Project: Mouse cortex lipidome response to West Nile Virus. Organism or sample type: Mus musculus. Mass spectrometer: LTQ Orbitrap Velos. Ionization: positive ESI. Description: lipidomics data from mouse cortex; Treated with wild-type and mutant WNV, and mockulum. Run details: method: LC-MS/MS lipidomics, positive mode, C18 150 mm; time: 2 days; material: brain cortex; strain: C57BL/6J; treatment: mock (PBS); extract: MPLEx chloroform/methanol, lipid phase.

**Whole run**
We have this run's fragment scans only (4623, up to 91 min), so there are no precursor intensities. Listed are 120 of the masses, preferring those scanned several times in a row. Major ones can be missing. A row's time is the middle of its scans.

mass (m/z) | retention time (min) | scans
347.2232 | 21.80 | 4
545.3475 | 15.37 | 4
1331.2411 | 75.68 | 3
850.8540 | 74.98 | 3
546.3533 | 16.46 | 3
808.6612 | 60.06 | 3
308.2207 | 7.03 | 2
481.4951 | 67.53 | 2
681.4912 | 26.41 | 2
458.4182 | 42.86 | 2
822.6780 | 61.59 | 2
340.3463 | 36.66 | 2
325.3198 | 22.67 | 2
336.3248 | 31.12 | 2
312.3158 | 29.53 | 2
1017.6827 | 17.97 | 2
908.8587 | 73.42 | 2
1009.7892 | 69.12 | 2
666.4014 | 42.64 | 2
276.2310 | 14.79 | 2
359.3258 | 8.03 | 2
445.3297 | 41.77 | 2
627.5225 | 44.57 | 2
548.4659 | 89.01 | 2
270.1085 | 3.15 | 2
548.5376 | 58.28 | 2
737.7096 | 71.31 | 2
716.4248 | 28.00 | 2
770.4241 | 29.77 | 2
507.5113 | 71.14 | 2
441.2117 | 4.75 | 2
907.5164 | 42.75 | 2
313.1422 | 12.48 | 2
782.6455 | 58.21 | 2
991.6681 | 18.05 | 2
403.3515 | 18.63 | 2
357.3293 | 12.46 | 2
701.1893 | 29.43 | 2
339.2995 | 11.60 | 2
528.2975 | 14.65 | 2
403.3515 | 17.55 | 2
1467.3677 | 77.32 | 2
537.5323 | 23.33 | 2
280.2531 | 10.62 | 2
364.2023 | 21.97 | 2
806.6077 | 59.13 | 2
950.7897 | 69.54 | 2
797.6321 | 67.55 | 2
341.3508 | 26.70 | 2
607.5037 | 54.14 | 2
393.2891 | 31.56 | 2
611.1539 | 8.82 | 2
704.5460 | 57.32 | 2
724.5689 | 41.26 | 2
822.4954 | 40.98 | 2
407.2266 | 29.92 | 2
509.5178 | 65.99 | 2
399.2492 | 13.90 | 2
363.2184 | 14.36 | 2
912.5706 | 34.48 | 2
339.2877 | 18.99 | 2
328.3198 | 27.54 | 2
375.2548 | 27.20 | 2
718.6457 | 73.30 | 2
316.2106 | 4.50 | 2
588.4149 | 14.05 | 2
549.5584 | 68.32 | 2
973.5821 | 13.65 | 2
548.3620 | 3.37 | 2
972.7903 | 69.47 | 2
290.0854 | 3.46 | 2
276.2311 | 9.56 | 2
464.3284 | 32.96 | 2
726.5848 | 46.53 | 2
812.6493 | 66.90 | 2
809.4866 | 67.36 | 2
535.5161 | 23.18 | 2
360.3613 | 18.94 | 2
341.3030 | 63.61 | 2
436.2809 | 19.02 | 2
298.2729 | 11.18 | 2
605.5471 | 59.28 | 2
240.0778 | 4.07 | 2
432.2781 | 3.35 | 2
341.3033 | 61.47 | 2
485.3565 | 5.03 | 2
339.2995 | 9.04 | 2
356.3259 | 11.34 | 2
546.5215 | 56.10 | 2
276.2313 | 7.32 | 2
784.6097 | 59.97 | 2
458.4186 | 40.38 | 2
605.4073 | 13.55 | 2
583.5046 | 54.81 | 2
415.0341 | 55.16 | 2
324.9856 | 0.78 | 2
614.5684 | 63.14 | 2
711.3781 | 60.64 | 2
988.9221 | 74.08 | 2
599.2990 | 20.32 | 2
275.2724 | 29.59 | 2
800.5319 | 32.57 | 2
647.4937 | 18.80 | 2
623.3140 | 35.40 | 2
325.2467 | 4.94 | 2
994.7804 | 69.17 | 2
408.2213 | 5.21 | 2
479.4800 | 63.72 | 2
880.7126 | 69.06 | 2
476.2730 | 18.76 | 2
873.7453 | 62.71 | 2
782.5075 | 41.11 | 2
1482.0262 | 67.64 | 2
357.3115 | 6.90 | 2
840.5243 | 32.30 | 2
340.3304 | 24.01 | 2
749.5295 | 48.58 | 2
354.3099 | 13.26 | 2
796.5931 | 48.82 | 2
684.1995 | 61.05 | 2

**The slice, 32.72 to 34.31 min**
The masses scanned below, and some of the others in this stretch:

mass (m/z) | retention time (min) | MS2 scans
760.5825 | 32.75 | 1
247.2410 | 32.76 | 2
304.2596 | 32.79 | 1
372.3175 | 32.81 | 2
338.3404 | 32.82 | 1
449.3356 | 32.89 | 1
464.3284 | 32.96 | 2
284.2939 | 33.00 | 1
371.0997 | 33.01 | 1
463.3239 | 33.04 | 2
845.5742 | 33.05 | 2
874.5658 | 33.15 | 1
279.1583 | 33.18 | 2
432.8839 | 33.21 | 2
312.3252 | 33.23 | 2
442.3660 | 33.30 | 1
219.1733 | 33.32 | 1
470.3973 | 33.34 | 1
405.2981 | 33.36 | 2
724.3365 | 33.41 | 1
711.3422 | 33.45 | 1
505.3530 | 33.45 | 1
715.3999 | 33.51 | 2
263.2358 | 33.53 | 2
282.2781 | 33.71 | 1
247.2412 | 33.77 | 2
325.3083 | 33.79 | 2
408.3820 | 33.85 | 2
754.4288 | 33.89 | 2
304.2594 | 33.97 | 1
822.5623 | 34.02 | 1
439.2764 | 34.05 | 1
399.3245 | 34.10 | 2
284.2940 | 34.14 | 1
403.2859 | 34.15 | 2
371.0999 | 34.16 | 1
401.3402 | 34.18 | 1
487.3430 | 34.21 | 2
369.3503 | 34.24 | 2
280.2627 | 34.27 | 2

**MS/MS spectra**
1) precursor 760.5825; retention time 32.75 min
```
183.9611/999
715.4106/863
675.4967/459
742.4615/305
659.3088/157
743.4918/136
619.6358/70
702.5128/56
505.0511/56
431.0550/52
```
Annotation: The ion is C42H83NO8P+. A better scan would help confirm this. Much of the strong signal is not assigned to this ion.

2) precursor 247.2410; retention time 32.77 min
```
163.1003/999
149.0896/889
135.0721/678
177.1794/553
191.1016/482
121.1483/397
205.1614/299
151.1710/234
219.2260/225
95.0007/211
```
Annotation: The ion is C18H31+. A better scan would help confirm this. Much of the strong signal is not assigned to this ion.

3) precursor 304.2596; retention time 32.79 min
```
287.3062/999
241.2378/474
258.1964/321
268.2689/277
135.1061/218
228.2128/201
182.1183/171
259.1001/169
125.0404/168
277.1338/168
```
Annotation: Ion formula probably C18H35NNaO+. Another ion of the same compound would help confirm this.

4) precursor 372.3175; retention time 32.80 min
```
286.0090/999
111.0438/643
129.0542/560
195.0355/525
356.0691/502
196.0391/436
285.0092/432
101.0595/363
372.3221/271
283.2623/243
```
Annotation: Ion formula probably C22H43O4+. The selected precursor is its M+1 isotope peak.

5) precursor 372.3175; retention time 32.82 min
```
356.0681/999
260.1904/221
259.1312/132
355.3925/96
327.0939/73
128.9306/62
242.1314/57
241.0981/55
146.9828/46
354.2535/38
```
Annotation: Ion formula probably C22H43O4+. The selected precursor is its M+1 isotope peak.

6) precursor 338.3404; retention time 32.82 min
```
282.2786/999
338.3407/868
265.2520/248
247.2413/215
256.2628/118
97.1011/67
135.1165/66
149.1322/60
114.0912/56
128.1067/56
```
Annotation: C22H44NO+; most likely C22H43NO as [M+H]+. No structure assigned. Estimated probability 0.95.
Fragment ions:
97.1011: C7H13+
114.0912: C6H12NO+
128.1067: C7H14NO+
135.1165: C10H15+
149.1322: C11H17+
256.2628: C16H34NO+ (loss of C6H10)
265.2520: C18H33O+ (loss of C4H11N)
282.2786: C18H36NO+ (loss of C4H8)
338.3407: C22H44NO+ (precursor)
Structure candidates for C22H43NO [M+H]+, most likely first:
N-tert-butyloctadec-9-enamide, CCCCCCCCC=CCCCCCCCC(=O)NC(C)(C)C: 0.12
none of these: 0.88

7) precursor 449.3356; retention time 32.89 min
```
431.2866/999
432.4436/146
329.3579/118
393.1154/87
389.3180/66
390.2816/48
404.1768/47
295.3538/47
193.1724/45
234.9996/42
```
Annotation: Ion formula probably C26H45N2O4+. A better scan would help confirm this. Much of the strong signal is not assigned to this ion.

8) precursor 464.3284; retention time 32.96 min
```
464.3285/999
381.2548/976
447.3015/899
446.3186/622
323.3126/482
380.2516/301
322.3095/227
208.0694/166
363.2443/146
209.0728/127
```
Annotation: Neutral losses: NH3 to 447.3015, H2O to 446.3186. No formula scored well. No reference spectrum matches.

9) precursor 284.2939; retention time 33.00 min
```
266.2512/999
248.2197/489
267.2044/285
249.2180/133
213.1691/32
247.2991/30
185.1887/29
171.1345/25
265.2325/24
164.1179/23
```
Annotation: Ion formula probably C18H38NO+. Much of the strong signal is not assigned to this ion.

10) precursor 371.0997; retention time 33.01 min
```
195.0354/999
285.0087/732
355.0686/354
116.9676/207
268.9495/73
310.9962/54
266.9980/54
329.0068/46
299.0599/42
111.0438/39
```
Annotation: Likely siloxane background ion. Estimated probability 0.95.

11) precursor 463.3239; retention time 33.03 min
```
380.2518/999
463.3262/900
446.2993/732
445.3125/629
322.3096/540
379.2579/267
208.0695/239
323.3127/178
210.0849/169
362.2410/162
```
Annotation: Neutral losses: NH3 to 446.2993. Ranked ion formulas (unconfirmed): C23H44N4NaO4+ 0.32. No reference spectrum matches.

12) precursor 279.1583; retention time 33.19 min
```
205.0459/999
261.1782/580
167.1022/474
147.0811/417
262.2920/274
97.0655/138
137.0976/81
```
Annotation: The ion is C16H23O4+. A better scan would help confirm this.

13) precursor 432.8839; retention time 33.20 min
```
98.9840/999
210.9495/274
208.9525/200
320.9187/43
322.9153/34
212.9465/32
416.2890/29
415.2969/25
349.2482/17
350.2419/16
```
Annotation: Likely inorganic or metal-containing ion. Estimated probability 0.80.

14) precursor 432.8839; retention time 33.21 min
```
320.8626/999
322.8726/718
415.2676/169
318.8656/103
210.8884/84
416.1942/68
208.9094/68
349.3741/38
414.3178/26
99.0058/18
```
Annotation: Likely inorganic or metal-containing ion. A better scan would help confirm this. Estimated probability 0.78.

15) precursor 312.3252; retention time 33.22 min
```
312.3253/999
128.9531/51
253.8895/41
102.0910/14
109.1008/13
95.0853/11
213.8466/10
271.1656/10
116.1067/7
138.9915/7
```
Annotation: Low-mass fragments fit 116.1067 C6H14NO+, 109.1008 C8H13+, 102.0910 C5H12NO+, 95.0853 C7H11+. No formula scored well. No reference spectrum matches.

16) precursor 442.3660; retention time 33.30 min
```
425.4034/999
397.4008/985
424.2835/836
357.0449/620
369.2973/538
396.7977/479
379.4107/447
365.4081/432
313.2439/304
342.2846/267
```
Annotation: Ion formula probably C29H48NO2+. A better scan would help confirm this. Much of the strong signal is not assigned to this ion.

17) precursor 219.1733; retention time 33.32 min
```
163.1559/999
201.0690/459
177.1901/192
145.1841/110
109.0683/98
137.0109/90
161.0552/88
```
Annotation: Ion formula probably C15H23O+. Much of the strong signal is not assigned to this ion.

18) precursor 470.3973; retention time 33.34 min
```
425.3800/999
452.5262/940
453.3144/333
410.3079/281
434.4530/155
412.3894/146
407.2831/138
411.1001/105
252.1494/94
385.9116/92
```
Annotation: Ion formula probably C31H52NO2+. A better scan would help confirm this.

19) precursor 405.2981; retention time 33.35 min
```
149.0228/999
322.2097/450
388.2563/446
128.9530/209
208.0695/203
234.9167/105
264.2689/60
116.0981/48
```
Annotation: Ion formula probably C25H41O4+.

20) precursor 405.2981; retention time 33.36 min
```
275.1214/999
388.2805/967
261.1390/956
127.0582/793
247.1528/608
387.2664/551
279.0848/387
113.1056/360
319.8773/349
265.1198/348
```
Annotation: Ion formula probably C25H41O4+. A better scan would help confirm this. Much of the strong signal is not assigned to this ion.

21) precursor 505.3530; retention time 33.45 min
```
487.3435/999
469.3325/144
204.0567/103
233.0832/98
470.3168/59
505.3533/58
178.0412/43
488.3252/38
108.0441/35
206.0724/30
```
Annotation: Ion formula probably C30H50ClN2O2+. Another ion of the same compound would help confirm this. Estimated probability 0.58.
Fragment ions:
178.0412: C10H9ClN+
204.0567: C12H11ClN+
233.0832: C13H14ClN2+
469.3325: C30H46ClN2+ (loss of 2 H2O)
470.3168: C30H45ClNO+ (loss of H2O + NH3)
487.3435: C30H48ClN2O+ (loss of H2O)
505.3533: C30H50ClN2O2+ (precursor)

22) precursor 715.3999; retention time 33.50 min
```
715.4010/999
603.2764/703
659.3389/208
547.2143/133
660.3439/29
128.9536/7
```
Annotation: Neutral losses: C4H8 to 659.3389. Ranked ion formulas (unconfirmed): C38H60NaO11+ 0.40. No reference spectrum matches.

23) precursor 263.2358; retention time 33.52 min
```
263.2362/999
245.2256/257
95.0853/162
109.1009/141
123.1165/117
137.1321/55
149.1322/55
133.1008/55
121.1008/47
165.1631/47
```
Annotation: The ion is C18H31O+. Estimated probability 1.00. Class: Fatty Acyls.
Fragment ions:
95.0853: C7H11+
109.1009: C8H13+
121.1008: C9H13+
123.1165: C9H15+
133.1008: C10H13+
137.1321: C10H17+
149.1322: C11H17+
165.1631: C12H21+ (loss of C6H10O)
245.2256: C18H29+ (loss of H2O)
263.2362: C18H31O+ (precursor)

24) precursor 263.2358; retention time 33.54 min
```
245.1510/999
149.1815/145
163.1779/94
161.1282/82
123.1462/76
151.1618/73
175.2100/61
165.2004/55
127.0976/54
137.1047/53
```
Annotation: The ion is C18H31O+. A better scan would help confirm this. Much of the strong signal is not assigned to this ion.

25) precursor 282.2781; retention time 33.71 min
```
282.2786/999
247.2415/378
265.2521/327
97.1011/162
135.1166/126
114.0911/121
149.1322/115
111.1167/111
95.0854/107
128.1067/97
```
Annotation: Tentatively the lipid FA 18:1 amide (C18H35NO, [M+H]+). Estimated probability 0.53.
Fragment ions:
95.0854: C7H11+
97.1011: C7H13+
111.1167: C8H15+
114.0911: C6H12NO+
128.1067: C7H14NO+
135.1166: C10H15+
149.1322: C11H17+
247.2415: C18H31+ (loss of H2O + NH3)
265.2521: C18H33O+ (loss of NH3)
282.2786: C18H36NO+ (precursor)

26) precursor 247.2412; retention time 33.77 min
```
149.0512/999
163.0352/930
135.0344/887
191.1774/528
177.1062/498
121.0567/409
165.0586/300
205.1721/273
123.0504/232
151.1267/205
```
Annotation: The ion is C18H31+. A better scan would help confirm this. Much of the strong signal is not assigned to this ion.

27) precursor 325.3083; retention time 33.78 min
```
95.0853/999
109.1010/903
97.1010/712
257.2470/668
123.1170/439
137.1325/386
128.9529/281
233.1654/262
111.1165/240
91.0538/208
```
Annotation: Ion formula probably C21H41O2+. Estimated probability 0.79.
Fragment ions:
91.0538: C7H7+
95.0853: C7H11+
97.1010: C7H13+
109.1010: C8H13+
111.1165: C8H15+
123.1170: C9H15+
137.1325: C10H17+
257.2470: C16H33O2+ (loss of C5H8)

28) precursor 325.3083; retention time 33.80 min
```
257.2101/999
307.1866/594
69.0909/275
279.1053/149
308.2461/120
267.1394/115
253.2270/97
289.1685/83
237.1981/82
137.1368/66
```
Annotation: Ion formula probably C21H41O2+. A better scan would help confirm this. Much of the strong signal is not assigned to this ion.

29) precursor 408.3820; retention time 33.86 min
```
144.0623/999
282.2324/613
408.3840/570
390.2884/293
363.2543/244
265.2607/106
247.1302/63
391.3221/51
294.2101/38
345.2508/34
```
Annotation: The ion is C26H50NO2+. A better scan would help confirm this. Much of the strong signal is not assigned to this ion.

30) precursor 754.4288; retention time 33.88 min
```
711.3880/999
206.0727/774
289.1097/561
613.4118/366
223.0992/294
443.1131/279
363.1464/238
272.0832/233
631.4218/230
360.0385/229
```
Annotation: Neutral losses: C2H8NO4P to 613.4118. No formula scored well. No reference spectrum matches.

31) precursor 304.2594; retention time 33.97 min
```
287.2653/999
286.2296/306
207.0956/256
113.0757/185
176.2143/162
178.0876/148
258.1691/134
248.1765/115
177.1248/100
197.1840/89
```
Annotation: Ion formula probably C18H35NNaO+. Another ion of the same compound would help confirm this.

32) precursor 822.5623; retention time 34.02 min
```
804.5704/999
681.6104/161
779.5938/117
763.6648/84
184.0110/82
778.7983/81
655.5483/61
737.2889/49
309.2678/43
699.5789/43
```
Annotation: Ion formula probably C46H81NO9P+. A better scan would help confirm this. Much of the strong signal is not assigned to this ion.

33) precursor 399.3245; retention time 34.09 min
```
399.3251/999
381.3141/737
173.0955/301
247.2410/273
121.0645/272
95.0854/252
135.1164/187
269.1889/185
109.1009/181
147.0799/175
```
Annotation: Ion formula probably C27H43O2+. Estimated probability 0.78.
Fragment ions:
95.0854: C7H11+
109.1009: C8H13+
121.0645: C8H9O+
135.1164: C10H15+
147.0799: C10H11O+
173.0955: C12H13O+
247.2410: C18H31+
269.1889: C19H25O+
381.3141: C27H41O+ (loss of H2O)
399.3251: C27H43O2+ (precursor)

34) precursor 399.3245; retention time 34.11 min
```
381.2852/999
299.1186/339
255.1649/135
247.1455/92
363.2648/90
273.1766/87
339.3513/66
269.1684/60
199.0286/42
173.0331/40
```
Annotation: Ion formula probably C27H43O2+. A better scan would help confirm this. Much of the strong signal is not assigned to this ion.

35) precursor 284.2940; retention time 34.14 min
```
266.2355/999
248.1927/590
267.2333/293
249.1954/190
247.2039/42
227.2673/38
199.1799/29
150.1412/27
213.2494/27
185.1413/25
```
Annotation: Ion formula probably C18H38NO+. A better scan would help confirm this. Much of the strong signal is not assigned to this ion.

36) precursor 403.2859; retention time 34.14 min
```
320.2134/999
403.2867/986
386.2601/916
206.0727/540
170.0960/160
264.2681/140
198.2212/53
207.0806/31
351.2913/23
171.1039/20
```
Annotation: Neutral losses: NH3 to 386.2601. Ranked ion formulas (unconfirmed): C25H40ClN2+ 0.53. The first would be C25H39ClN2 as [M+H]+. Under C25H40ClN2+: fragment formulas: 386.2601 C25H37ClN+, 320.2134 C20H31ClN+, 264.2681 C18H34N+, 206.0727 C12H13ClN+, 198.2212 C13H28N+, 170.0960 C12H12N+. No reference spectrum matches.

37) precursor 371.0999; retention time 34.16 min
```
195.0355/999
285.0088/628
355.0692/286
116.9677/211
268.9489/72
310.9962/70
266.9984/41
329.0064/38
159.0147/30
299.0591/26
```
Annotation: Likely siloxane background ion. Estimated probability 0.95.

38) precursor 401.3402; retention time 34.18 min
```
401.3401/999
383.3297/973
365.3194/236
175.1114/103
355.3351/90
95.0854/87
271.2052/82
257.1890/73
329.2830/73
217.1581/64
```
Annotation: The ion is C27H45O2+. Estimated probability 1.00. Class: Steroids and steroid derivatives.
Fragment ions:
95.0854: C7H11+
175.1114: C12H15O+
217.1581: C15H21O+
257.1890: C18H25O+
271.2052: C19H27O+
329.2830: C23H37O+ (loss of C4H8O)
355.3351: C26H43+ (loss of CH2O2)
365.3194: C27H41+ (loss of 2 H2O)
383.3297: C27H43O+ (loss of H2O)
401.3401: C27H45O2+ (precursor)

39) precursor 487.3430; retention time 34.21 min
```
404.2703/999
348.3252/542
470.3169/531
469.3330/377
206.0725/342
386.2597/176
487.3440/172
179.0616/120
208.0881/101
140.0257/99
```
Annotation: Neutral losses: NH3 to 470.3169, H2O to 469.3330. Ranked ion formulas (unconfirmed): C30H48ClN2O+ 0.49. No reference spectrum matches.

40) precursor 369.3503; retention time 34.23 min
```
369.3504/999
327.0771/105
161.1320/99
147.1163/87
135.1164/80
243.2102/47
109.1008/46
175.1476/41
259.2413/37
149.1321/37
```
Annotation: The ion is C27H45+. Estimated probability 1.00.
Fragment ions:
109.1008: C8H13+
135.1164: C10H15+
147.1163: C11H15+
149.1321: C11H17+
161.1320: C12H17+
175.1476: C13H19+
243.2102: C18H27+
259.2413: C19H31+
369.3504: C27H45+ (precursor)

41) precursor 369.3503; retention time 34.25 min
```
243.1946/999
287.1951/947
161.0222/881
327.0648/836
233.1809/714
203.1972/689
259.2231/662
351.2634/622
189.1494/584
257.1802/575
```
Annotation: The ion is C27H45+. A better scan would help confirm this. Much of the strong signal is not assigned to this ion.

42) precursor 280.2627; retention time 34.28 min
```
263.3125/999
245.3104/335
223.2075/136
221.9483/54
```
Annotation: Ion formula probably C18H34NO+. Much of the strong signal is not assigned to this ion.

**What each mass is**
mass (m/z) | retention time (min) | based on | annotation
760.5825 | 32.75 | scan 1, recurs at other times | probably C42H83NO8P+ (the spectrum may be mixed) (perhaps background, or a peak's tail)
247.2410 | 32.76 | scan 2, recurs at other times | probably C18H31+ (the spectrum may be mixed) (perhaps background, or a peak's tail)
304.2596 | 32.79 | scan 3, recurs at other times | tentatively C18H35NNaO+ (perhaps background, or a peak's tail)
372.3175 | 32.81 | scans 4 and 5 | perhaps an isotope peak of C22H43O4+
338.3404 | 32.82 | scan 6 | probably C22H43NO [M+H]+
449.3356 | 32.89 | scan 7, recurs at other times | tentatively C26H45N2O4+ (the spectrum may be mixed) (perhaps background, or a peak's tail)
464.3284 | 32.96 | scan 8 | unassigned
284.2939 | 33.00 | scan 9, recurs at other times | tentatively C18H38NO+ (the spectrum may be mixed) (perhaps background, or a peak's tail)
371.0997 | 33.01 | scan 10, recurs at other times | probably a siloxane background ion (perhaps background, or a peak's tail)
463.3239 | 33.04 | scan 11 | unassigned
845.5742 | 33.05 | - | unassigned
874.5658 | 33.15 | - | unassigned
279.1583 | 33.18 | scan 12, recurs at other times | probably C16H23O4+ (perhaps background, or a peak's tail)
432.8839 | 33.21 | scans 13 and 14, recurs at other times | probably an inorganic or metal-containing ion (perhaps background, or a peak's tail)
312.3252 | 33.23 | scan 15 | unassigned
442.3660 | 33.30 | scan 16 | tentatively C29H48NO2+ (the spectrum may be mixed)
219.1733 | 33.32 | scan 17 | tentatively C15H23O+ (the spectrum may be mixed)
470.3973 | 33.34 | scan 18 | tentatively C31H52NO2+
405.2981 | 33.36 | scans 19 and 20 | tentatively C25H41O4+
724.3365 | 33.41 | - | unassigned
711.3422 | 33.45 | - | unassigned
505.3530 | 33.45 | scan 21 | tentatively C30H50ClN2O2+
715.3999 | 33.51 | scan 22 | unassigned
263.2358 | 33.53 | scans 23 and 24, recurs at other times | C18H31O+ (perhaps background, or a peak's tail)
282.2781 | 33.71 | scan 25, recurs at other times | tentatively FA 18:1 amide, C18H35NO [M+H]+, usually a lab contaminant (perhaps background, or a peak's tail)
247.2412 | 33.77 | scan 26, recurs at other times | probably C18H31+ (the spectrum may be mixed) (perhaps background, or a peak's tail)
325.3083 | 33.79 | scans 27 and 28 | tentatively C21H41O2+
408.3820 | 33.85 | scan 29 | probably C26H50NO2+ (the spectrum may be mixed)
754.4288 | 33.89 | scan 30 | unassigned
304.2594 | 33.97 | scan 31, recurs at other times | tentatively C18H35NNaO+ (perhaps background, or a peak's tail)
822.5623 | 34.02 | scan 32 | tentatively C46H81NO9P+ (the spectrum may be mixed)
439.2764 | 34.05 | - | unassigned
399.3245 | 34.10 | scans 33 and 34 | tentatively C27H43O2+
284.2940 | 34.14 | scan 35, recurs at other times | tentatively C18H38NO+ (the spectrum may be mixed) (perhaps background, or a peak's tail)
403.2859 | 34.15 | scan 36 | unassigned
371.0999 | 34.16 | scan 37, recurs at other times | probably a siloxane background ion (perhaps background, or a peak's tail)
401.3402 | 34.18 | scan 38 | C27H45O2+
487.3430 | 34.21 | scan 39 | unassigned
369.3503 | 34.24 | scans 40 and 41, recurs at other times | C27H45+ (perhaps background, or a peak's tail)
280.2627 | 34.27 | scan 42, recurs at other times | tentatively C18H34NO+ (the spectrum may be mixed) (perhaps background, or a peak's tail)